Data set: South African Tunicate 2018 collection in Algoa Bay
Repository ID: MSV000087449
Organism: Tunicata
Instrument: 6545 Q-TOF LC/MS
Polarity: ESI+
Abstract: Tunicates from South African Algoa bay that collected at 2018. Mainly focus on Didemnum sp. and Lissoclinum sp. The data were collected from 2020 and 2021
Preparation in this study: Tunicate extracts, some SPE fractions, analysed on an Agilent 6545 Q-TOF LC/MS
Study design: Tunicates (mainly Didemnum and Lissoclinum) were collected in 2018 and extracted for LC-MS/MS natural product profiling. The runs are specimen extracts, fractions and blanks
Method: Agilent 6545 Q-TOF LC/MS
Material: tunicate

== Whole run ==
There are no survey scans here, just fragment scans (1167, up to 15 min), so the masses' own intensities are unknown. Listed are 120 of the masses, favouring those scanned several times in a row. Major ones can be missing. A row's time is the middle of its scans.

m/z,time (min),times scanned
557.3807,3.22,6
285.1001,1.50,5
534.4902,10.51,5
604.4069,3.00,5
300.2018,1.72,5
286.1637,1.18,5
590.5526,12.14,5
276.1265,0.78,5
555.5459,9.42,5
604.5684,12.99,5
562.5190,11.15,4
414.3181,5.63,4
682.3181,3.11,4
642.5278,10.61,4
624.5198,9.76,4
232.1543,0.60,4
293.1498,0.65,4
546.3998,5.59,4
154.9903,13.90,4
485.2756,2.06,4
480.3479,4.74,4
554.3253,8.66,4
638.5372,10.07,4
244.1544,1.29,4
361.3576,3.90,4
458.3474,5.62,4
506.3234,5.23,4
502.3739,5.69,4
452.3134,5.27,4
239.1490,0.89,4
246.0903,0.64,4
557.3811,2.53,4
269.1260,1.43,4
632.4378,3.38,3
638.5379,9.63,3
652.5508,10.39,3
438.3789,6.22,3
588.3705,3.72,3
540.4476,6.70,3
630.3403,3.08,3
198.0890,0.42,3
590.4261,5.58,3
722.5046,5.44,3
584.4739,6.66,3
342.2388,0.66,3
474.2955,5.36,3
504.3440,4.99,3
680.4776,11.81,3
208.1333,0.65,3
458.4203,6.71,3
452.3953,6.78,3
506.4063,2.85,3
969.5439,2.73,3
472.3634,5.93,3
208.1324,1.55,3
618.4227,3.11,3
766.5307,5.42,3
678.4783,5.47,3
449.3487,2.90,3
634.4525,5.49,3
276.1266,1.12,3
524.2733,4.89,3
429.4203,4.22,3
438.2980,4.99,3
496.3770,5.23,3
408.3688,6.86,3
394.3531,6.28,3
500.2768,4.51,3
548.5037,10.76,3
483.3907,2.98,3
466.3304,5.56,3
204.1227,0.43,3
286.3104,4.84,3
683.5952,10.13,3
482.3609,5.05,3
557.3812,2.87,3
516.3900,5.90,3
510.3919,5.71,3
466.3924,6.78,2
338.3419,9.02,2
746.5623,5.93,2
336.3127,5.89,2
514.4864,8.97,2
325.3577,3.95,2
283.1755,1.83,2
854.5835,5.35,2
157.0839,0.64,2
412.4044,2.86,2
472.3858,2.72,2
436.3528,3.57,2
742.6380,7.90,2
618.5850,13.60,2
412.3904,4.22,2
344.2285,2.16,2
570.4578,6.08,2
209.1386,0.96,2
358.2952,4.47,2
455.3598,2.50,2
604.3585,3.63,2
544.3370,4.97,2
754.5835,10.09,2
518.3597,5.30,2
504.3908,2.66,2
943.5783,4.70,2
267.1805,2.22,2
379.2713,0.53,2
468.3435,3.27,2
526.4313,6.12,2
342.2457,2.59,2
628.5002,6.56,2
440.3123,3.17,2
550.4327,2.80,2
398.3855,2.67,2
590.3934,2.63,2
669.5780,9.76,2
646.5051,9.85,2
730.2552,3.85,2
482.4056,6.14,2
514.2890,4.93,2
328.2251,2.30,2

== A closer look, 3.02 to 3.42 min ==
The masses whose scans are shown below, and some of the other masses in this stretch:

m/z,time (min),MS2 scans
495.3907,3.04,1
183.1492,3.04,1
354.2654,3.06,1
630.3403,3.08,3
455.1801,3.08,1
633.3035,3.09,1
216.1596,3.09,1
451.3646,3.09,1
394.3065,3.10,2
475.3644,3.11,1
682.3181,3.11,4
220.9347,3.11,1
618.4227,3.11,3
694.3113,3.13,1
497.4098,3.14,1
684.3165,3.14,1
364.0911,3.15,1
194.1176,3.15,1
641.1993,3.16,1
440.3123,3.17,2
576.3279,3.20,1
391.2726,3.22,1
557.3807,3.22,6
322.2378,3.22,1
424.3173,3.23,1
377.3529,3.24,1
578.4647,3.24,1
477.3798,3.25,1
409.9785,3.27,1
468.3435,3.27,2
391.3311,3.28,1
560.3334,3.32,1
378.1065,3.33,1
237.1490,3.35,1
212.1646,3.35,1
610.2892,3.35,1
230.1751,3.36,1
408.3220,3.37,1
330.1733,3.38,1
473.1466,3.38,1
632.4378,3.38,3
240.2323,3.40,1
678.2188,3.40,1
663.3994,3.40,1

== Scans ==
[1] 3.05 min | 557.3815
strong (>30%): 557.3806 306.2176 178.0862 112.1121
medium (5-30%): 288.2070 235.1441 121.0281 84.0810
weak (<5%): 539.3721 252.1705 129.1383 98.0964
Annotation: Ion C30H49N6O4+, likely [M+H]+ of C30H48N6O4; structure open. Confidence 0.99. Class: Benzene and substituted derivatives.
Fragment ions: 84.0810 = C5H10N+; 112.1121 = C7H14N+; 121.0281 = C7H5O2+; 178.0862 = C10H12NO2+; 235.1441 = C13H19N2O2+; 288.2070 = C17H26N3O+; 306.2176 = C17H28N3O2+; 557.3806 = C30H49N6O4+ precursor
Candidates for C30H48N6O4 [M+H]+, with the chance of each: O=C(NCCCNCCCNCCCCNCCCNCCCNC(=O)c1ccccc1O)c1ccccc1O (in silico): 0.15; O=C(NCCCNCCCNCCCCNCCCNCCCNC(=O)c1ccc(O)cc1)c1ccc(O)cc1 (in silico): 0.05; something else: 0.80

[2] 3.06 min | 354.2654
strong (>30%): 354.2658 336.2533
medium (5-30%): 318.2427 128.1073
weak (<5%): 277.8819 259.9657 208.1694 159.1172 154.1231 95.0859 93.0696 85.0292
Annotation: Ion C20H36NO4+, likely [M+H]+ of C20H35NO4; structure open. Confidence 0.84.
Fragment ions: 128.1073 = C7H14NO+; 154.1231 = C9H16NO+; 208.1694 = C13H22NO+; 318.2427 = C20H32NO2+ (2 H2O lost); 336.2533 = C20H34NO3+ (H2O lost); 354.2658 = C20H36NO4+ precursor

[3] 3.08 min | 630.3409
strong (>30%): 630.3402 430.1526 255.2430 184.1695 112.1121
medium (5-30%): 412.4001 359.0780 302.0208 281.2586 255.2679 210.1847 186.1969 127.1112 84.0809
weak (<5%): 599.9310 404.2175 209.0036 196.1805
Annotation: Small ions: 112.1121 C7H14N+, 84.0809 C5H10N+. Often a marker: 84.0809 (lysine or pipecolate immonium); isomers are possible.

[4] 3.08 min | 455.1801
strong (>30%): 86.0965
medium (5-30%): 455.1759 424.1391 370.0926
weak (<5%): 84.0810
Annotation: Precursor loses CH5N to 424.1391. Small ions: 86.0965 C5H12N+. Often a marker: 86.0965 (leucine or isoleucine immonium); isomers are possible.

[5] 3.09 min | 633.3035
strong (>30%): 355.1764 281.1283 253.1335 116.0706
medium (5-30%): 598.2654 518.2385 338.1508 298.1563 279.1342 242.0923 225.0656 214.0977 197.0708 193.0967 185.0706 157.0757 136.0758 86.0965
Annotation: Small ions: 157.0757 C10H9N2+, 136.0758 C8H10NO+, 116.0706 C5H10NO2+, 86.0965 C5H12N+. Often a marker: 136.0758 (tyrosine immonium); isomers are possible.

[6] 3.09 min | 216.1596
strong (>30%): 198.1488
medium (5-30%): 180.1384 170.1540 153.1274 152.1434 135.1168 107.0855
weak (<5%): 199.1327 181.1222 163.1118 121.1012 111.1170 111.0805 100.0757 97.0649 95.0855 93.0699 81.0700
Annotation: Ion C11H22NO3+, likely [M+H]+ of C11H21NO3; structure open. Confidence 1.00.
Fragment ions: 97.0649 = C6H9O+; 107.0855 = C8H11+; 135.1168 = C10H15+; 152.1434 = C10H18N+ (CH2O2 + H2O lost); 153.1274 = C10H17O+ (CH5NO2 lost); 163.1118 = C11H15O+ (2 H2O + NH3 lost); 170.1540 = C10H20NO+ (CH2O2 lost); 180.1384 = C11H18NO+ (2 H2O lost); 198.1488 = C11H20NO2+ (H2O lost)
Candidates for C11H21NO3 [M+H]+, with the chance of each: 11-amino-11-oxoundecanoic acid, NC(=O)CCCCCCCCCC(=O)O (in silico): 0.19; 11-amino-2-oxoundecanoic acid, NCCCCCCCCCC(=O)C(=O)O: 0.03; something else: 0.78

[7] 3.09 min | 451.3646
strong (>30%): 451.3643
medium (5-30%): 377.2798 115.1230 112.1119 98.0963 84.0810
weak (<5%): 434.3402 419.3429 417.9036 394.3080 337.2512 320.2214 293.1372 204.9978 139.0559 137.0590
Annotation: Formula only (level 4): ion C25H47N4O3+; adduct uncertain.
Fragment ions: 84.0810 = C5H10N+; 98.0963 = C6H12N+; 112.1119 = C7H14N+; 115.1230 = C6H15N2+; 137.0590 = C8H9O2+; 320.2214 = C19H30NO3+; 337.2512 = C22H31N3+•; 377.2798 = C22H37N2O3+ (C3H10N2 lost); 394.3080 = C22H40N3O3+ (C3H7N lost); 451.3643 = C25H47N4O3+ precursor

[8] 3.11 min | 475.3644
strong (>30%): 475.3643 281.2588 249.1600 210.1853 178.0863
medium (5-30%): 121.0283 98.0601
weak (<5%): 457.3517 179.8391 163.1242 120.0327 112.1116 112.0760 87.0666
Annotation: Tentative composition C27H47N4O3+. Confidence 0.79.
Fragment ions: 98.0601 = C5H8NO+; 112.1116 = C7H14N+; 121.0283 = C7H5O2+; 178.0863 = C10H12NO2+; 210.1853 = C13H24NO+; 249.1600 = C14H21N2O2+; 281.2588 = C17H33N2O+; 475.3643 = C27H47N4O3+ precursor

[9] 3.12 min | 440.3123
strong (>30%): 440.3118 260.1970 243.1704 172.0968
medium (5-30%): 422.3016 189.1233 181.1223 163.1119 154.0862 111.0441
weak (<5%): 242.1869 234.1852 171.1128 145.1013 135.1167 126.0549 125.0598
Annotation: Ion C23H42N3O5+, likely [M+H]+ of C23H41N3O5; structure open. Confidence 0.87.
Fragment ions: 111.0441 = C6H7O2+; 154.0862 = C8H12NO2+; 163.1119 = C11H15O+; 172.0968 = C8H14NO3+; 181.1223 = C11H17O2+; 189.1233 = C8H17N2O3+; 243.1704 = C12H23N2O3+; 260.1970 = C12H26N3O3+; 422.3016 = C23H40N3O4+ (H2O lost); 440.3118 = C23H42N3O5+ precursor

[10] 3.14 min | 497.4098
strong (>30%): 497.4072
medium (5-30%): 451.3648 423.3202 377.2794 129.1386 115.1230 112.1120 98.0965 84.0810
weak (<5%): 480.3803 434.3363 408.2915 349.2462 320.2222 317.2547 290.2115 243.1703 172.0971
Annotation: Small ions: 172.0971 C8H14NO3+, 129.1386 C7H17N2+, 115.1230 C6H15N2+, 112.1120 C7H14N+, 98.0965 C6H12N+, 84.0810 C5H10N+. Often a marker: 84.0810 (lysine or pipecolate immonium); isomers are possible.

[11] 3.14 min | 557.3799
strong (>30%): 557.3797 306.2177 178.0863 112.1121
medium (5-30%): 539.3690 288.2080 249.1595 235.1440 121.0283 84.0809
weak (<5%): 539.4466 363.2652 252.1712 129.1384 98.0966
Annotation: Ion C30H49N6O4+, likely [M+H]+ of C30H48N6O4; structure open. Confidence 0.99. Class: Benzene and substituted derivatives.
Fragment ions: 84.0809 = C5H10N+; 112.1121 = C7H14N+; 121.0283 = C7H5O2+; 178.0863 = C10H12NO2+; 235.1440 = C13H19N2O2+; 249.1595 = C14H21N2O2+; 252.1712 = C13H22N3O2+; 288.2080 = C17H26N3O+; 306.2177 = C17H28N3O2+; 363.2652 = C21H35N2O3+; 539.3690 = C30H47N6O3+ (H2O lost); 557.3797 = C30H49N6O4+ precursor
Candidates for C30H48N6O4 [M+H]+, with the chance of each: O=C(NCCCNCCCNCCCCNCCCNCCCNC(=O)c1ccccc1O)c1ccccc1O (in silico): 0.15; O=C(NCCCNCCCNCCCCNCCCNCCCNC(=O)c1ccc(O)cc1)c1ccc(O)cc1 (in silico): 0.05; something else: 0.80

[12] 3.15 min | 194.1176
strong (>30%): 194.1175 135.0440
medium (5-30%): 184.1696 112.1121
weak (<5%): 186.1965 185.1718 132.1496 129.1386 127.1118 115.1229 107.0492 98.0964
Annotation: Ion C11H16NO2+, likely [M+H]+ of C11H15NO2; structure open. Confidence 0.97.
Fragment ions: 98.0964 = C6H12N+ (C5H4O2 lost); 107.0492 = C7H7O+ (C4H9NO lost); 112.1121 = C7H14N+ (C4H2O2 lost); 127.1118 = C8H15O+ (C3HNO lost); 135.0440 = C8H7O2+ (C3H9N lost); 194.1175 = C11H16NO2+ precursor

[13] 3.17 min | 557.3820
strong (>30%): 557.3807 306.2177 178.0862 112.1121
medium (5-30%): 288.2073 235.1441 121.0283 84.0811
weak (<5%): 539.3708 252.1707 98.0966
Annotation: Ion C30H49N6O4+, likely [M+H]+ of C30H48N6O4; structure open. Confidence 0.99. Class: Benzene and substituted derivatives.
Fragment ions: 84.0811 = C5H10N+; 112.1121 = C7H14N+; 121.0283 = C7H5O2+; 178.0862 = C10H12NO2+; 235.1441 = C13H19N2O2+; 288.2073 = C17H26N3O+; 306.2177 = C17H28N3O2+; 557.3807 = C30H49N6O4+ precursor
Candidates for C30H48N6O4 [M+H]+, with the chance of each: O=C(NCCCNCCCNCCCCNCCCNCCCNC(=O)c1ccccc1O)c1ccccc1O (in silico): 0.15; O=C(NCCCNCCCNCCCCNCCCNCCCNC(=O)c1ccc(O)cc1)c1ccc(O)cc1 (in silico): 0.05; something else: 0.80

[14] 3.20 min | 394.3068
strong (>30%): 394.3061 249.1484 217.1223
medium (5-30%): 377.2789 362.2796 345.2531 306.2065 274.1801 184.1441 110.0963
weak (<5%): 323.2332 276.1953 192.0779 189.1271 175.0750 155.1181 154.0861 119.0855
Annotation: Ion C22H40N3O3+, likely [M+H]+ of C22H39N3O3; structure open. Confidence 0.82.
Fragment ions: 110.0963 = C7H12N+; 155.1181 = C8H15N2O+; 184.1441 = C9H18N3O+; 189.1271 = C13H17O+; 249.1484 = C15H21O3+; 306.2065 = C18H28NO3+ (C4H12N2 lost); 345.2531 = C21H33N2O2+; 362.2796 = C21H36N3O2+ (CH4O lost); 377.2789 = C22H37N2O3+ (NH3 lost); 394.3061 = C22H40N3O3+ precursor

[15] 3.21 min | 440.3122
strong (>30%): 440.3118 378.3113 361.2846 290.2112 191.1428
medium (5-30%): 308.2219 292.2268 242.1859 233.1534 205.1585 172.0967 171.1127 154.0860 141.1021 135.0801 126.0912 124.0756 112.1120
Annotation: Tentative composition C23H42N3O5+. Confidence 0.70.
Fragment ions: 112.1120 = C7H14N+; 124.0756 = C7H10NO+; 126.0912 = C7H12NO+; 135.0801 = C9H11O+; 141.1021 = C7H13N2O+; 154.0860 = C8H12NO2+; 171.1127 = C8H15N2O2+; 172.0967 = C8H14NO3+; 191.1428 = C13H19O+; 205.1585 = C14H21O+; 233.1534 = C15H21O2+; 242.1859 = C12H24N3O2+; 290.2112 = C18H28NO2+; 292.2268 = C18H30NO2+; 308.2219 = C18H30NO3+; 361.2846 = C22H37N2O2+ (CH5NO3 lost); 378.3113 = C22H40N3O2+ (CH2O3 lost); 440.3118 = C23H42N3O5+ precursor

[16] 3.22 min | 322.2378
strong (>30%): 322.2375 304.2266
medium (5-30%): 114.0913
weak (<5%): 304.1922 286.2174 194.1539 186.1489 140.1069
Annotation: Ion C19H32NO3+, likely [M+H]+ of C19H31NO3; structure open. Confidence 0.92.
Fragment ions: 114.0913 = C6H12NO+; 194.1539 = C12H20NO+; 304.2266 = C19H30NO2+ (H2O lost); 322.2375 = C19H32NO3+ precursor

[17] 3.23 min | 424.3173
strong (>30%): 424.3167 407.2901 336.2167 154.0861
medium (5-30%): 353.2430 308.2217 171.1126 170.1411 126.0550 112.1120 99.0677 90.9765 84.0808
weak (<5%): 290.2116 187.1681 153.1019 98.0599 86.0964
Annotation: Ion C23H42N3O4+, likely [M+H]+ of C23H41N3O4; structure open. Confidence 0.70.
Fragment ions: 84.0808 = C5H10N+; 112.1120 = C7H14N+; 126.0550 = C6H8NO2+; 154.0861 = C8H12NO2+; 171.1126 = C8H15N2O2+; 290.2116 = C18H28NO2+; 308.2217 = C18H30NO3+; 336.2167 = C19H30NO4+ (C4H12N2 lost); 353.2430 = C19H33N2O4+ (C4H9N lost); 407.2901 = C23H39N2O4+ (NH3 lost); 424.3167 = C23H42N3O4+ precursor

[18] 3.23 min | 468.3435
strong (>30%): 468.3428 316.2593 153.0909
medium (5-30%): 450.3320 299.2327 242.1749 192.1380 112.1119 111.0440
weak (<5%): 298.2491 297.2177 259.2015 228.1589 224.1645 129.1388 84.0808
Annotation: Ion C25H46N3O5+, likely [M+H]+ of C25H45N3O5; structure open. Confidence 0.74.
Fragment ions: 111.0440 = C6H7O2+; 112.1119 = C7H14N+; 153.0909 = C9H13O2+; 192.1380 = C12H18NO+; 242.1749 = C13H24NO3+; 299.2327 = C16H31N2O3+; 316.2593 = C16H34N3O3+; 450.3320 = C25H44N3O4+ (H2O lost); 468.3428 = C25H46N3O5+ precursor

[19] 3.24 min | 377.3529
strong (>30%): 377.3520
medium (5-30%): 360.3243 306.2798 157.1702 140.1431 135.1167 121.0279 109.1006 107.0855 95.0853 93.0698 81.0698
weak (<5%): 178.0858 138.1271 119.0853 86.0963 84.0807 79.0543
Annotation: Ion C24H45N2O+, likely [M+H]+ of C24H44N2O; structure open. Confidence 0.76.
Fragment ions: 79.0543 = C6H7+; 81.0698 = C6H9+; 84.0807 = C5H10N+; 86.0963 = C5H12N+; 93.0698 = C7H9+; 95.0853 = C7H11+; 107.0855 = C8H11+; 109.1006 = C8H13+; 119.0853 = C9H11+; 135.1167 = C10H15+; 138.1271 = C9H16N+; 140.1431 = C9H18N+; 157.1702 = C9H21N2+; 306.2798 = C20H36NO+ (C4H9N lost); 360.3243 = C24H42NO+ (NH3 lost); 377.3520 = C24H45N2O+ precursor

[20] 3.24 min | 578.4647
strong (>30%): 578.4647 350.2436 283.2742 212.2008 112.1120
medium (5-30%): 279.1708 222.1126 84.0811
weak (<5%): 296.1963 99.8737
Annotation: Small ions: 112.1120 C7H14N+, 84.0811 C5H10N+.

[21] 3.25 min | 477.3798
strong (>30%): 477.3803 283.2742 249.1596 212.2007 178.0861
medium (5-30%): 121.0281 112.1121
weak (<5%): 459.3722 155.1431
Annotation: Ion C27H49N4O3+, likely [M+H]+ of C27H48N4O3; structure open. Confidence 0.99. Class: Benzene and substituted derivatives.
Fragment ions: 112.1121 = C7H14N+; 121.0281 = C7H5O2+; 178.0861 = C10H12NO2+; 212.2007 = C13H26NO+; 249.1596 = C14H21N2O2+; 283.2742 = C17H35N2O+; 477.3803 = C27H49N4O3+ precursor
Candidates for C27H48N4O3 [M+H]+, with the chance of each: CCCCCCCCCC(=O)NCCCNCCCCNCCCNC(=O)c1ccc(O)cc1 (in silico): 0.22; something else: 0.78

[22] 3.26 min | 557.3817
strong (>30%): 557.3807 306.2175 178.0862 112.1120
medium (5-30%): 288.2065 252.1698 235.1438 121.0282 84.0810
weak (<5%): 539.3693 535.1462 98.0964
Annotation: Ion C30H49N6O4+, likely [M+H]+ of C30H48N6O4; structure open. Confidence 0.99. Class: Benzene and substituted derivatives.
Fragment ions: 84.0810 = C5H10N+; 112.1120 = C7H14N+; 121.0282 = C7H5O2+; 178.0862 = C10H12NO2+; 235.1438 = C13H19N2O2+; 252.1698 = C13H22N3O2+; 288.2065 = C17H26N3O+; 306.2175 = C17H28N3O2+; 557.3807 = C30H49N6O4+ precursor
Candidates for C30H48N6O4 [M+H]+, with the chance of each: O=C(NCCCNCCCNCCCCNCCCNCCCNC(=O)c1ccccc1O)c1ccccc1O (in silico): 0.15; O=C(NCCCNCCCNCCCCNCCCNCCCNC(=O)c1ccc(O)cc1)c1ccc(O)cc1 (in silico): 0.05; something else: 0.80

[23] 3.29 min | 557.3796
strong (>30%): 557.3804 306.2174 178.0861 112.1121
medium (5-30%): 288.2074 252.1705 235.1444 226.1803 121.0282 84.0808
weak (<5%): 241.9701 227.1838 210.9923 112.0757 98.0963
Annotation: Ion C30H49N6O4+, likely [M+H]+ of C30H48N6O4; structure open. Confidence 0.99. Class: Benzene and substituted derivatives.
Fragment ions: 84.0808 = C5H10N+; 112.1121 = C7H14N+; 121.0282 = C7H5O2+; 178.0861 = C10H12NO2+; 226.1803 = C13H24NO2+; 235.1444 = C13H19N2O2+; 252.1705 = C13H22N3O2+; 288.2074 = C17H26N3O+; 306.2174 = C17H28N3O2+; 557.3804 = C30H49N6O4+ precursor
Candidates for C30H48N6O4 [M+H]+, with the chance of each: O=C(NCCCNCCCNCCCCNCCCNCCCNC(=O)c1ccccc1O)c1ccccc1O (in silico): 0.15; O=C(NCCCNCCCNCCCCNCCCNCCCNC(=O)c1ccc(O)cc1)c1ccc(O)cc1 (in silico): 0.05; something else: 0.80

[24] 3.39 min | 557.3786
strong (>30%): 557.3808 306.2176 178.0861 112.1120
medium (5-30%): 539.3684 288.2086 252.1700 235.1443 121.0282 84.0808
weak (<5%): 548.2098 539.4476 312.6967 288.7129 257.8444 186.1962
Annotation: Ion C30H49N6O4+, likely [M+H]+ of C30H48N6O4; structure open. Confidence 0.99. Class: Benzene and substituted derivatives.
Fragment ions: 84.0808 = C5H10N+; 112.1120 = C7H14N+; 121.0282 = C7H5O2+; 178.0861 = C10H12NO2+; 235.1443 = C13H19N2O2+; 252.1700 = C13H22N3O2+; 288.2086 = C19H28O2+•; 306.2176 = C17H28N3O2+; 539.3684 = C30H47N6O3+ (H2O lost); 557.3808 = C30H49N6O4+ precursor
Candidates for C30H48N6O4 [M+H]+, with the chance of each: O=C(NCCCNCCCNCCCCNCCCNCCCNC(=O)c1ccccc1O)c1ccccc1O (in silico): 0.15; O=C(NCCCNCCCNCCCCNCCCNCCCNC(=O)c1ccc(O)cc1)c1ccc(O)cc1 (in silico): 0.05; something else: 0.80

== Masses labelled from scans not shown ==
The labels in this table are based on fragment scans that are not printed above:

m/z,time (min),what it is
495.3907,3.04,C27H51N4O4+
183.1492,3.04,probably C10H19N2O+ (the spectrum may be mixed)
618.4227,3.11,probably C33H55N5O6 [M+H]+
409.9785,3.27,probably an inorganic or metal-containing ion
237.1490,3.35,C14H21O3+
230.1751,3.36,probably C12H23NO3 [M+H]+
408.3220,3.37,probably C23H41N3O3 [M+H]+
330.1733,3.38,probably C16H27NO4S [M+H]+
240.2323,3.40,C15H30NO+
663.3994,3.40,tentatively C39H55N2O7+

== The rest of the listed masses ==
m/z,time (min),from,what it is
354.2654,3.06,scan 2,probably C20H35NO4 [M+H]+
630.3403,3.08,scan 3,unassigned
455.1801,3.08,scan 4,unassigned
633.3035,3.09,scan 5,unassigned
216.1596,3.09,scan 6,probably C11H21NO3 [M+H]+
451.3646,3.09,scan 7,C25H47N4O3+
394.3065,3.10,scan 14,probably C22H39N3O3 [M+H]+
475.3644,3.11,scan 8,tentatively C27H47N4O3+
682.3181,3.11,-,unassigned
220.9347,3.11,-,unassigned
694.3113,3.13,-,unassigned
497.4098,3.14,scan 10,unassigned
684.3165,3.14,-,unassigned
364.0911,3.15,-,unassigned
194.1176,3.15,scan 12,probably C11H15NO2 [M+H]+
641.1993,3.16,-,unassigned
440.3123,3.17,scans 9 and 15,probably C23H41N3O5 [M+H]+
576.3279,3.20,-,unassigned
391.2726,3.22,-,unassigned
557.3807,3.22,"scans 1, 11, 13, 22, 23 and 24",probably C30H48N6O4 [M+H]+
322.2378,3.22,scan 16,probably C19H31NO3 [M+H]+
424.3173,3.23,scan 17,probably C23H41N3O4 [M+H]+
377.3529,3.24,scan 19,probably C24H44N2O [M+H]+
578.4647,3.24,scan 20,unassigned
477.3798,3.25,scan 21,probably C27H48N4O3 [M+H]+
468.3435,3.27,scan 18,probably C25H45N3O5 [M+H]+
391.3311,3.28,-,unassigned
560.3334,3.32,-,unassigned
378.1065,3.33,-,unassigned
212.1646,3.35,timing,probably [M+H-H2O]+ of the molecule that gives 230.1751 (C12H23NO3)
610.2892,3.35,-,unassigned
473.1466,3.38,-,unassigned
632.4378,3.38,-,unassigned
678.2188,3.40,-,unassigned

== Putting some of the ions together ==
- At 3.36 min, 2 masses probably come from one molecule, C12H23NO3: 230.1751 [M+H]+ and 212.1646 [M+H-H2O]+.